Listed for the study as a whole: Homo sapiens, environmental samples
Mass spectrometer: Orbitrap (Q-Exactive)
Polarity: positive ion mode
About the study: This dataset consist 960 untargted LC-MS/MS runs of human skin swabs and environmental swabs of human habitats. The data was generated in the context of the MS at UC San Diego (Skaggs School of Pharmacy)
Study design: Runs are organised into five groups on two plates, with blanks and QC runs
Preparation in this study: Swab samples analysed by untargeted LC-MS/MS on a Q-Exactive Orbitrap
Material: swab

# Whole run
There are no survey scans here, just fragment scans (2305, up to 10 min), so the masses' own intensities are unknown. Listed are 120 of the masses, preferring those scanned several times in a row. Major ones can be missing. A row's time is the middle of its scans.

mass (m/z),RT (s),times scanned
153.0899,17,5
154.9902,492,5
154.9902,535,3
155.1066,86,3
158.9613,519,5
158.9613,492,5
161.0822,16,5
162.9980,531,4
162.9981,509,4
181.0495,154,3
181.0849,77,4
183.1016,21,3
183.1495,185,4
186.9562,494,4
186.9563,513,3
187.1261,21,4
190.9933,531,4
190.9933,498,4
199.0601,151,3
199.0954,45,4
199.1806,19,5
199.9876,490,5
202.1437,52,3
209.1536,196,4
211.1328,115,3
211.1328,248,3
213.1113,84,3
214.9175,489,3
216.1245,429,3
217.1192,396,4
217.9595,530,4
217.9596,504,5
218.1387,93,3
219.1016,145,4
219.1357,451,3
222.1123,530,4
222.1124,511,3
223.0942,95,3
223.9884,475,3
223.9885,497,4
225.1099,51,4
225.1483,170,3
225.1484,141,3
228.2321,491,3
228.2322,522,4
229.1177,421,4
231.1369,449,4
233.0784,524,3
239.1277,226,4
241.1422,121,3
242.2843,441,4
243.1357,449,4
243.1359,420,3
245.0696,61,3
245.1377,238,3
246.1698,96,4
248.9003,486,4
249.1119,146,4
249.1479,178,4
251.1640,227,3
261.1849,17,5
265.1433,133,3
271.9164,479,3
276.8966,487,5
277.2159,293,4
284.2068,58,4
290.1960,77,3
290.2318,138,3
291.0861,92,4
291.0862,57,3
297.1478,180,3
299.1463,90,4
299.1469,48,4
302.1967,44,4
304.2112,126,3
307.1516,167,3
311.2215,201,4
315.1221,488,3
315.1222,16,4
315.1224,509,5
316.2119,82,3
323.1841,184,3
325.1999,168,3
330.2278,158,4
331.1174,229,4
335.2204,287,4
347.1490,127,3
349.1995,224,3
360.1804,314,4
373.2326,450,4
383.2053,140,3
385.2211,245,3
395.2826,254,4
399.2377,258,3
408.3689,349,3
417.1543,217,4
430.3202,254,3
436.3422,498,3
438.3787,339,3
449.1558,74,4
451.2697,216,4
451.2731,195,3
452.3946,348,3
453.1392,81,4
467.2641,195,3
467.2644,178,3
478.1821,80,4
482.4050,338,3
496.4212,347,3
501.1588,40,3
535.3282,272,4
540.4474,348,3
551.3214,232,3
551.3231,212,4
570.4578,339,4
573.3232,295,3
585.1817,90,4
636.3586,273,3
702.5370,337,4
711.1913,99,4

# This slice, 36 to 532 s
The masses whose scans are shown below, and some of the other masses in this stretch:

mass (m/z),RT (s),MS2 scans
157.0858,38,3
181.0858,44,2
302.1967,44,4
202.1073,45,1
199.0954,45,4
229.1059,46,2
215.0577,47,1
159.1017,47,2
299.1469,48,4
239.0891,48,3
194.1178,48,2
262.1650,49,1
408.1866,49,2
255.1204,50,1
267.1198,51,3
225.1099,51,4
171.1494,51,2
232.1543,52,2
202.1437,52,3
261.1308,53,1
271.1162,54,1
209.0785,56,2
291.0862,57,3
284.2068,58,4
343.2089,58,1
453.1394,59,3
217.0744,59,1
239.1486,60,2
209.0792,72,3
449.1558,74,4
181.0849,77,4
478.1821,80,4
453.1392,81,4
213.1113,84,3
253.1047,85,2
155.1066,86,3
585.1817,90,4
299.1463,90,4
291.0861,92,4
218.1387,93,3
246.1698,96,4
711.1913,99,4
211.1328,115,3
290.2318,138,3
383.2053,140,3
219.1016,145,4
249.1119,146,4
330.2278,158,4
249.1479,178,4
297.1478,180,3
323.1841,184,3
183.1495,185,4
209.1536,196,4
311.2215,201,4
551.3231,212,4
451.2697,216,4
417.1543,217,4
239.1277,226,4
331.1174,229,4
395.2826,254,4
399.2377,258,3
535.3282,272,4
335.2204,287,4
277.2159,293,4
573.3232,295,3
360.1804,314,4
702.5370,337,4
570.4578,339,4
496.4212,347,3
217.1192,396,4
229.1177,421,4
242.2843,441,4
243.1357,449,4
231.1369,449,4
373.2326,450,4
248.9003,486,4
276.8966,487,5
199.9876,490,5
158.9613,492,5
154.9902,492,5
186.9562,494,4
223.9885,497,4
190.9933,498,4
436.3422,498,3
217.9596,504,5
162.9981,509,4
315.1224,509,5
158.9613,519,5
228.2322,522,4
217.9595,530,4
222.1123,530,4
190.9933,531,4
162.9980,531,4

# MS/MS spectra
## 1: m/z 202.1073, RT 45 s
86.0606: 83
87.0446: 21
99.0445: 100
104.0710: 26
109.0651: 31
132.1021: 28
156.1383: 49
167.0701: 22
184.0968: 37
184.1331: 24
[M+H]+ of C9H15NO4; best candidate, uncertain: 4-(4-oxopentanoylamino)butanoic acid, CC(=O)CCC(=O)NCCCC(=O)O. Estimated probability 0.61.
Peak formulas, by exact mass:
- 184.0968 = C9H14NO3+
- 167.0701 = C9H11O3+
- 132.1021 = C6H14NO2+
- 109.0651 = C7H9O+
- 104.0710 = C4H10NO2+
- 99.0445 = C5H7O2+
- 87.0446 = C4H7O2+
- 86.0606 = C4H8NO+
Candidates for C9H15NO4 [M+H]+, with the chance of each:
- 4-(4-oxopentanoylamino)butanoic acid, CC(=O)CCC(=O)NCCCC(=O)O (61%)
- something else (39%)

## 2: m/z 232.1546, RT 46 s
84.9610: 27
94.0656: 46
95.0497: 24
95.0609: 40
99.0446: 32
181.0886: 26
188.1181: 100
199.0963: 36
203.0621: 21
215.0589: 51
Best ion formula, uncertain: C11H22NO4+. Some main peaks are unassigned, so the spectrum may be mixed.

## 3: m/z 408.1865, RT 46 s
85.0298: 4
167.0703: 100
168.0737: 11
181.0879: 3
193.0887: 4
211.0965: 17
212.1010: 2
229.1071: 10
[M+NH4]+ of C17H26O10; a weak lead is COc1cc(CC(O)CO)cc(OC)c1OC1OC(CO)C(O)C(O)C1O or something close to it. Estimated probability 0.53.
Peak formulas, by exact mass:
- 229.1071 = C11H17O5+
- 211.0965 = C11H15O4+
- 167.0703 = C9H11O3+

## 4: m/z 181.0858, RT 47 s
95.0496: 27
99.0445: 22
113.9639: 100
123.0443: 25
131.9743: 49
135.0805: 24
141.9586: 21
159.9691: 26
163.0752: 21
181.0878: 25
Best ion formula, uncertain: C10H13O3+.

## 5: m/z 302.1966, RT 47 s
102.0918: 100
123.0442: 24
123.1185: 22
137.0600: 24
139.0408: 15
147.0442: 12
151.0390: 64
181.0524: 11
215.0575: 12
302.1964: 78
[M+H]+ of C15H27NO5; best candidate, uncertain: CC1(C)CC(OC(=O)CCC(=O)O)CC(C)(C)N1CCO. A better scan would help confirm this. Estimated probability 0.54.
Peak formulas, by exact mass:
- 302.1964 = C15H28NO5+ precursor
- 151.0390 = C8H7O3+
- 147.0442 = C9H7O2+
- 137.0600 = C8H9O2+
- 123.0442 = C7H7O2+
- 102.0918 = C5H12NO+
Candidates for C15H27NO5 [M+H]+, with the chance of each:
- CC1(C)CC(OC(=O)CCC(=O)O)CC(C)(C)N1CCO (54%)
- CC1(C)CC(O)CC(C)(C)N1CCOC(=O)CCC(=O)O (4%)
- CCON1C(C)(C)CC(OC(=O)CCC(=O)O)CC1(C)C (3%)
- CC(O)N1C(C)(C)CC(OC(=O)CCC(=O)O)CC1(C)C (3%)
- something else (36%)

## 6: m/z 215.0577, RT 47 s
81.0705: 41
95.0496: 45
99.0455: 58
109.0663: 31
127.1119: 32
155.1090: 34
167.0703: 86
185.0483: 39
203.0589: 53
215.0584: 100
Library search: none. No formula scored well. Mass differences fit CH2O to 185.0483. By mass alone: 95.0496 C6H7O+, 81.0705 C6H9+.

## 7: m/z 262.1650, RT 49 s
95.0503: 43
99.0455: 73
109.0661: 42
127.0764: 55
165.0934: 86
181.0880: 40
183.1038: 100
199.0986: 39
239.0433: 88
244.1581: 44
Best ion formula, uncertain: C12H24NO5+.

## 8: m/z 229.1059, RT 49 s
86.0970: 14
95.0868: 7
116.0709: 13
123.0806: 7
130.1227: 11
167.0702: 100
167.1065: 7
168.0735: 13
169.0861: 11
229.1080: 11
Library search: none. No formula scored well. Mass differences fit C2H4O2 to 169.0861. By mass alone: 86.0970 C5H12N+.

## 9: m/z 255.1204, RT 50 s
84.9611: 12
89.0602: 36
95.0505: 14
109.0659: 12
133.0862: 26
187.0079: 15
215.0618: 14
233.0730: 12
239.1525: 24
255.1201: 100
Best ion formula, uncertain: C11H20NaO5+. This spectrum alone may not be enough to confirm it.

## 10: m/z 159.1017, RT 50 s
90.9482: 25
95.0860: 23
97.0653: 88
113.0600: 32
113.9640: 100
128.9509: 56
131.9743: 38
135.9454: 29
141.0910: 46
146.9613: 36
Ion C8H15O3+, likely [M+H]+ of C8H14O3; structure open. Some main peaks are unassigned, so the spectrum may be mixed.

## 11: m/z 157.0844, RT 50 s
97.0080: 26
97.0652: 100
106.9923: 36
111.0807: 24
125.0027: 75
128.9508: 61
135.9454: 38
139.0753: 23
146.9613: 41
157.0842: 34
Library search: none. No formula scored well. By mass alone: 111.0807 C7H11O+, 97.0652 C6H9O+.

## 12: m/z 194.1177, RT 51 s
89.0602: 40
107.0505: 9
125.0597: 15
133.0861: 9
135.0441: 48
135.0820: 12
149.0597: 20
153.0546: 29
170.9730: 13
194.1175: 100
Composition C11H16NO2+; not identified further.

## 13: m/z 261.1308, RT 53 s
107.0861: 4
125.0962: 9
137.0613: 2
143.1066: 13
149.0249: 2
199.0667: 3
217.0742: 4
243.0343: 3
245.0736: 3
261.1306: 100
Ion C10H22NaO6+, likely [M+Na]+ of C10H22O6; structure open. Another ion of the same compound would help confirm this. Estimated probability 0.78.
Peak formulas, by exact mass:
- 261.1306 = C10H22NaO6+ precursor
- 143.1066 = C8H15O2+
- 107.0861 = C8H11+

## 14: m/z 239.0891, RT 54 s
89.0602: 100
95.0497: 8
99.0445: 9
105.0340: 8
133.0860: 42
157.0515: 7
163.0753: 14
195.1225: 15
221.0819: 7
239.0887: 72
Ion C10H16NaO5+, likely [M+Na]+ of C10H16O5; structure open. A better scan would help confirm this. Estimated probability 0.77.
Peak formulas, by exact mass:
- 239.0887 = C10H16NaO5+ precursor
- 163.0753 = C10H11O2+
- 133.0860 = C6H13O3+
- 105.0340 = C7H5O+
- 99.0445 = C5H7O2+
- 95.0497 = C6H7O+
- 89.0602 = C4H9O2+

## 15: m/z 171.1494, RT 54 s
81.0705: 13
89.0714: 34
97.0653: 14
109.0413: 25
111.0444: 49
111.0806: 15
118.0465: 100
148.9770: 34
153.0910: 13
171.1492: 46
Best ion formula, uncertain: C9H19N2O+. A better scan would help confirm this. Some main peaks are unassigned, so the spectrum may be mixed.

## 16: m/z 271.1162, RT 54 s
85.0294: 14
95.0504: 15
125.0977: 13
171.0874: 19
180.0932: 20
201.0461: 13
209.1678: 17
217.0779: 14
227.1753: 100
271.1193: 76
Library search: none. No formula scored well. By mass alone: 171.0874 C6H11N4O2+.

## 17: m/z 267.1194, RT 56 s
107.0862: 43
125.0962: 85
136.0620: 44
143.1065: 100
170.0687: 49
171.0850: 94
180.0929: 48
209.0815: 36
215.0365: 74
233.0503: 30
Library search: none. No formula scored well. By mass alone: 143.1065 C8H15O2+, 136.0620 C5H6N5+, 107.0862 C8H11+. Often a marker: 136.0620 (protonated adenine); isomers are possible.

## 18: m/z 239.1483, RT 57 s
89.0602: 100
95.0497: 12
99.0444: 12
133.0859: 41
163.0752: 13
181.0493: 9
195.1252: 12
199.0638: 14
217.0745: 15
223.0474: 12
[M+H]+ of C10H22O6; a weak lead is pentaethylene glycol, OCCOCCOCCOCCOCCO or something close to it. Estimated probability 0.58.
Peak formulas, by exact mass:
- 133.0859 = C6H13O3+
- 99.0444 = C5H7O2+
- 95.0497 = C6H7O+
- 89.0602 = C4H9O2+
Candidates for C10H22O6 [M+H]+, with the chance of each:
- pentaethylene glycol, OCCOCCOCCOCCOCCO (43%)
- something else (57%)

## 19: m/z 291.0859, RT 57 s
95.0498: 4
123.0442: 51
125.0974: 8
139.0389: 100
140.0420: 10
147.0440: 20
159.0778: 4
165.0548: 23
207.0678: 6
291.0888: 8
Likely epicatechin, Oc1cc(O)c2c(c1)OC(c1ccc(O)c(O)c1)C(O)C2 (C15H14O6, [M+H]+). Estimated probability 0.81.
Peak formulas, by exact mass:
- 291.0888 = C15H15O6+ precursor
- 165.0548 = C9H9O3+
- 147.0440 = C9H7O2+
- 139.0389 = C7H7O3+
- 123.0442 = C7H7O2+
Candidates for C15H14O6 [M+H]+, with the chance of each:
- epicatechin, Oc1cc(O)c2c(c1)OC(c1ccc(O)c(O)c1)C(O)C2 (81%)
- something else (19%)

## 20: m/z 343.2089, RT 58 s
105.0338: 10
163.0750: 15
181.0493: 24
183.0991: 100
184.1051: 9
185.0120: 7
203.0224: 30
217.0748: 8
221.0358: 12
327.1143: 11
Best ion formula, uncertain: C16H32NaO6+. Estimated probability 0.85.
Peak formulas, by exact mass:
- 183.0991 = C8H16NaO3+
- 163.0750 = C10H11O2+
- 105.0338 = C7H5O+

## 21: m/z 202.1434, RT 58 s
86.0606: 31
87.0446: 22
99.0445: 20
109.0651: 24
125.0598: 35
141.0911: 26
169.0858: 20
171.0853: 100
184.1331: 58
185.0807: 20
Best ion formula, uncertain: C10H20NO3+. Estimated probability 0.76.
Peak formulas, by exact mass:
- 184.1331 = C10H18NO2+
- 141.0911 = C8H13O2+
- 125.0598 = C7H9O2+
- 109.0651 = C7H9O+
- 99.0445 = C5H7O2+
- 87.0446 = C4H7O2+
- 86.0606 = C4H8NO+

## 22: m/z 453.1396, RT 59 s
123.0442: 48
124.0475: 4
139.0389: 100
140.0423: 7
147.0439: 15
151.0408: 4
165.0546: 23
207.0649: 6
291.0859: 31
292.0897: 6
[M+H]+ of C21H24O11; a weak lead is Catechin 7-O-glucopyranoside, OCC1OC(Oc2cc(O)c3c(c2)OC(c2ccc(O)c(O)c2)C(O)C3)C(O)C(O)C1O or something close to it. Estimated probability 0.50.
Peak formulas, by exact mass:
- 291.0859 = C15H15O6+
- 207.0649 = C11H11O4+
- 165.0546 = C9H9O3+
- 147.0439 = C9H7O2+
- 139.0389 = C7H7O3+
- 123.0442 = C7H7O2+

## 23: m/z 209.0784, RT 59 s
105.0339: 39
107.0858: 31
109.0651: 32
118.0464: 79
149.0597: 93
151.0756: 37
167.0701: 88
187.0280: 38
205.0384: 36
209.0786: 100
Best ion formula, uncertain: C9H14NaO4+. A better scan would help confirm this.

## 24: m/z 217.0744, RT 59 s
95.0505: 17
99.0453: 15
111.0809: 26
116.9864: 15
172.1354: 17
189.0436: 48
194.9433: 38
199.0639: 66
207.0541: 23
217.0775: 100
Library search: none. No formula scored well. Mass differences fit H2O to 199.0639, C2H4 to 189.0436. By mass alone: 111.0809 C7H11O+.

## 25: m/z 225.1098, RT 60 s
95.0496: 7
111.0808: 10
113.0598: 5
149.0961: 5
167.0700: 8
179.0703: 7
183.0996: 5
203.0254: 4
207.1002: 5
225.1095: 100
Best ion formula, uncertain: C10H18NaO4+. A better scan would help confirm this.

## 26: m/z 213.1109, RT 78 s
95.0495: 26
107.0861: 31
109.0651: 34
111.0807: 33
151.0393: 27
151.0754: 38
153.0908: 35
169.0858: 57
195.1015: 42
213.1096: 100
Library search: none. No formula scored well. Mass differences fit H2O to 195.1015, C2H4O2 to 153.0908. By mass alone: 111.0807 C7H11O+, 109.0651 C7H9O+, 107.0861 C8H11+, 95.0495 C6H7O+.

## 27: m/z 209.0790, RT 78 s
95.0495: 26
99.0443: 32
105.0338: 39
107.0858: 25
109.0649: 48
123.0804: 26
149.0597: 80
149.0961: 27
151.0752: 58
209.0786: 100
Ion C9H14NaO4+, likely [M+Na]+ of C9H14O4; structure open. A better scan would help confirm this. Estimated probability 0.75.
Peak formulas, by exact mass:
- 209.0786 = C9H14NaO4+ precursor
- 151.0752 = C9H11O2+
- 149.0597 = C9H9O2+
- 109.0649 = C7H9O+
- 107.0858 = C8H11+
- 105.0338 = C7H5O+
- 99.0443 = C5H7O2+
- 95.0495 = C6H7O+

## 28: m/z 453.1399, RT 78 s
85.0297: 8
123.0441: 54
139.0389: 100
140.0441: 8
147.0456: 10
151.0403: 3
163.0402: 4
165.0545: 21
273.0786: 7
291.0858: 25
[M+H]+ of C21H24O11; a weak lead is Catechin 7-O-glucopyranoside, OCC1OC(Oc2cc(O)c3c(c2)OC(c2ccc(O)c(O)c2)C(O)C3)C(O)C(O)C1O or something close to it. Estimated probability 0.50. Likely class: Flavonoids.
Peak formulas, by exact mass:
- 291.0858 = C15H15O6+
- 165.0545 = C9H9O3+
- 139.0389 = C7H7O3+
- 123.0441 = C7H7O2+

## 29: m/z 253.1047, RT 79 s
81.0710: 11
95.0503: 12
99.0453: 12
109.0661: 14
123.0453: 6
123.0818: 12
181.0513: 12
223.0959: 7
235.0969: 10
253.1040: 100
Best ion formula, uncertain: C11H18NaO5+.

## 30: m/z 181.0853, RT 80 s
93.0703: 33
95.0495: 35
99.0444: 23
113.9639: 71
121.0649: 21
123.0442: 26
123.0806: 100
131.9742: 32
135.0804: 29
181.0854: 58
Best ion formula, uncertain: C10H13O3+. Estimated probability 0.67.
Peak formulas, by exact mass:
- 181.0854 = C10H13O3+ precursor
- 123.0442 = C7H7O2+
- 121.0649 = C8H9O+
- 99.0444 = C5H7O2+
- 95.0495 = C6H7O+
- 93.0703 = C7H9+

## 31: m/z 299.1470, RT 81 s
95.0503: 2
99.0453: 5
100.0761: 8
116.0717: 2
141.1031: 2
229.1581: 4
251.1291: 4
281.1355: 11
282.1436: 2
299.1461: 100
Best ion formula, uncertain: C13H24NaO6+. A better scan would help confirm this.

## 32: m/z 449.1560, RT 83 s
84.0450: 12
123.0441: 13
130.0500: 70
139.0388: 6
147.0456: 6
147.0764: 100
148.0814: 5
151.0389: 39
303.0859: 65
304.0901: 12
Ion C21H25N2O9+, likely [M+H]+ of C21H24N2O9; structure open. Estimated probability 0.88.
Peak formulas, by exact mass:
- 303.0859 = C16H15O6+
- 151.0389 = C8H7O3+
- 147.0764 = C5H11N2O3+
- 139.0388 = C7H7O3+
- 130.0500 = C5H8NO3+
- 123.0441 = C7H7O2+
- 84.0450 = C4H6NO+
Candidates for C21H24N2O9 [M+H]+, with the chance of each:
- NC(=O)CCC(NCc1c(O)cc(O)c2c1OC(c1ccc(O)c(O)c1)C(O)C2)C(=O)O (in silico) (15%)
- something else (85%)

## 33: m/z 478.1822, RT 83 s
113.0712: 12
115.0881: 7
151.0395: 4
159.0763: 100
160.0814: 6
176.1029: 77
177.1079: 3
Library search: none. No formula scored well. By mass alone: 159.0763 C6H11N2O3+, 113.0712 C5H9N2O+.

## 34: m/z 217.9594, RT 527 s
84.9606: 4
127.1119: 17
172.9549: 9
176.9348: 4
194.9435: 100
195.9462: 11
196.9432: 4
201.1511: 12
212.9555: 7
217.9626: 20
Likely inorganic or metal-containing ion. Estimated probability 0.80.

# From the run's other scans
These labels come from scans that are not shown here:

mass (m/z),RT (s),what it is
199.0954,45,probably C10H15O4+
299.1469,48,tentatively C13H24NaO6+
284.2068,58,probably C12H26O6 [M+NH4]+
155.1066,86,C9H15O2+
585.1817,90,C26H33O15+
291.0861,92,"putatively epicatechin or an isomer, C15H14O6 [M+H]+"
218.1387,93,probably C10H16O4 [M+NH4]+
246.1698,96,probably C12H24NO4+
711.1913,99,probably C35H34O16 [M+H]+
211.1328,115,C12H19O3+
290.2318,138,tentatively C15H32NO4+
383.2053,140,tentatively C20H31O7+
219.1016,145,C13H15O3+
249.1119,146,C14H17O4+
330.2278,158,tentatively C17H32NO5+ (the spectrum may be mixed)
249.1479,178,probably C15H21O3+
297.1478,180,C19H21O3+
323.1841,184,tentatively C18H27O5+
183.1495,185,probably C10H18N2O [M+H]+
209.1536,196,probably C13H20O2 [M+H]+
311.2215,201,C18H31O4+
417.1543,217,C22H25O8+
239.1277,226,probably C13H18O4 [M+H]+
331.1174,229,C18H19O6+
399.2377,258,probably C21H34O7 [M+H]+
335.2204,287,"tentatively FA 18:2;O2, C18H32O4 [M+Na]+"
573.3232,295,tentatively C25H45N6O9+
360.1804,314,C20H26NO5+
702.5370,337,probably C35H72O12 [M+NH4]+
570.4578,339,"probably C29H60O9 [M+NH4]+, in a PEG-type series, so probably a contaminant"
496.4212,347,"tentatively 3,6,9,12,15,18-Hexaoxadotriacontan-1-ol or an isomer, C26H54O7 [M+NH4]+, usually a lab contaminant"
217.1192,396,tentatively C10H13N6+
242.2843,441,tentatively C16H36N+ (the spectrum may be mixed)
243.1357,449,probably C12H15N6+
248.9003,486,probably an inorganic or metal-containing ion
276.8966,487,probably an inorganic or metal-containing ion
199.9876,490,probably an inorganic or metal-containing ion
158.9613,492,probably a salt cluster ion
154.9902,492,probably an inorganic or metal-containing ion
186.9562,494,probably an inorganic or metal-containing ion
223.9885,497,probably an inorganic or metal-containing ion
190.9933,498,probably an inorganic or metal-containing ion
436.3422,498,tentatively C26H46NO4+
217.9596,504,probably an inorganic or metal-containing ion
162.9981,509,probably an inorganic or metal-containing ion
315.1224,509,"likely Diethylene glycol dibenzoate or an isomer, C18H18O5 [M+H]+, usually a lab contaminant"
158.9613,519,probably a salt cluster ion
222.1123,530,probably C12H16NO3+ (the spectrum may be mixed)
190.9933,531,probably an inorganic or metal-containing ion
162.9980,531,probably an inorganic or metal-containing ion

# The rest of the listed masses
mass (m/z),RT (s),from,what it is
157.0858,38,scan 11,unlabelled
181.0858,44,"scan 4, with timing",probably [M+H-2H2O]+ of the molecule that gives 239.0891 (C10H16O5)
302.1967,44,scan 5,"tentatively CC1(C)CC(OC(=O)CCC(=O)O)CC(C)(C)N1CCO, C15H27NO5 [M+H]+, usually a lab contaminant"
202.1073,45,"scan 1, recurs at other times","tentatively 4-(4-oxopentanoylamino)butanoic acid, C9H15NO4 [M+H]+ (perhaps background, or a peak's tail)"
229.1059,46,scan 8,unlabelled
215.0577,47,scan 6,unlabelled
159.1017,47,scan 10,probably C8H14O3 [M+H]+ (the spectrum may be mixed)
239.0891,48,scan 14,probably C10H16O5 [M+Na]+
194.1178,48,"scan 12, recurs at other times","probably C11H16NO2+ (perhaps background, or a peak's tail)"
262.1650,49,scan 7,tentatively C12H24NO5+
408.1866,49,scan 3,"tentatively COc1cc(CC(O)CO)cc(OC)c1OC1OC(CO)C(O)C(O)C1O or an isomer, C17H26O10 [M+NH4]+"
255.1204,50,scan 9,tentatively C11H20NaO5+
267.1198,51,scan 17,unlabelled
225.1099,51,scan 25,tentatively C10H18NaO4+
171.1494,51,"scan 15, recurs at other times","tentatively C9H19N2O+ (the spectrum may be mixed) (perhaps background, or a peak's tail)"
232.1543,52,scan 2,tentatively C11H22NO4+ (the spectrum may be mixed)
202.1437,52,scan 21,tentatively C10H20NO3+
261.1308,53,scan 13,probably C10H22O6 [M+Na]+
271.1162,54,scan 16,unlabelled
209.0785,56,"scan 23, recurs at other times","tentatively C9H14NaO4+ (perhaps background, or a peak's tail)"
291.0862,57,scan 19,"likely epicatechin, C15H14O6 [M+H]+"
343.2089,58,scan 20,tentatively C16H32NaO6+
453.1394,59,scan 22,"tentatively Catechin 7-O-glucopyranoside or an isomer, C21H24O11 [M+H]+"
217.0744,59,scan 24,unlabelled
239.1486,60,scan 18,"tentatively pentaethylene glycol or an isomer, C10H22O6 [M+H]+, usually a lab contaminant"
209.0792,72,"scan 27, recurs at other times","probably C9H14O4 [M+Na]+ (perhaps background, or a peak's tail)"
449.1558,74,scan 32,probably C21H24N2O9 [M+H]+
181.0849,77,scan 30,tentatively C10H13O3+
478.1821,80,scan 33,unlabelled
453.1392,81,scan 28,"tentatively Catechin 7-O-glucopyranoside or an isomer, C21H24O11 [M+H]+"
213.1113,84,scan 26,unlabelled
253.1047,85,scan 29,tentatively C11H18NaO5+
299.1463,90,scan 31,tentatively C13H24NaO6+
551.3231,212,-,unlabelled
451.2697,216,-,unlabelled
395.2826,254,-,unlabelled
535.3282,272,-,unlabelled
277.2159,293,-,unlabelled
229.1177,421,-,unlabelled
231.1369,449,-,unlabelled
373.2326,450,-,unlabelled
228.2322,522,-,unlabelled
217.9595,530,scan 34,probably an inorganic or metal-containing ion

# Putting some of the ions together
- At 48 s, 2 masses probably come from one molecule, C10H16O5: 239.0891 [M+Na]+ and 181.0858 [M+H-2H2O]+.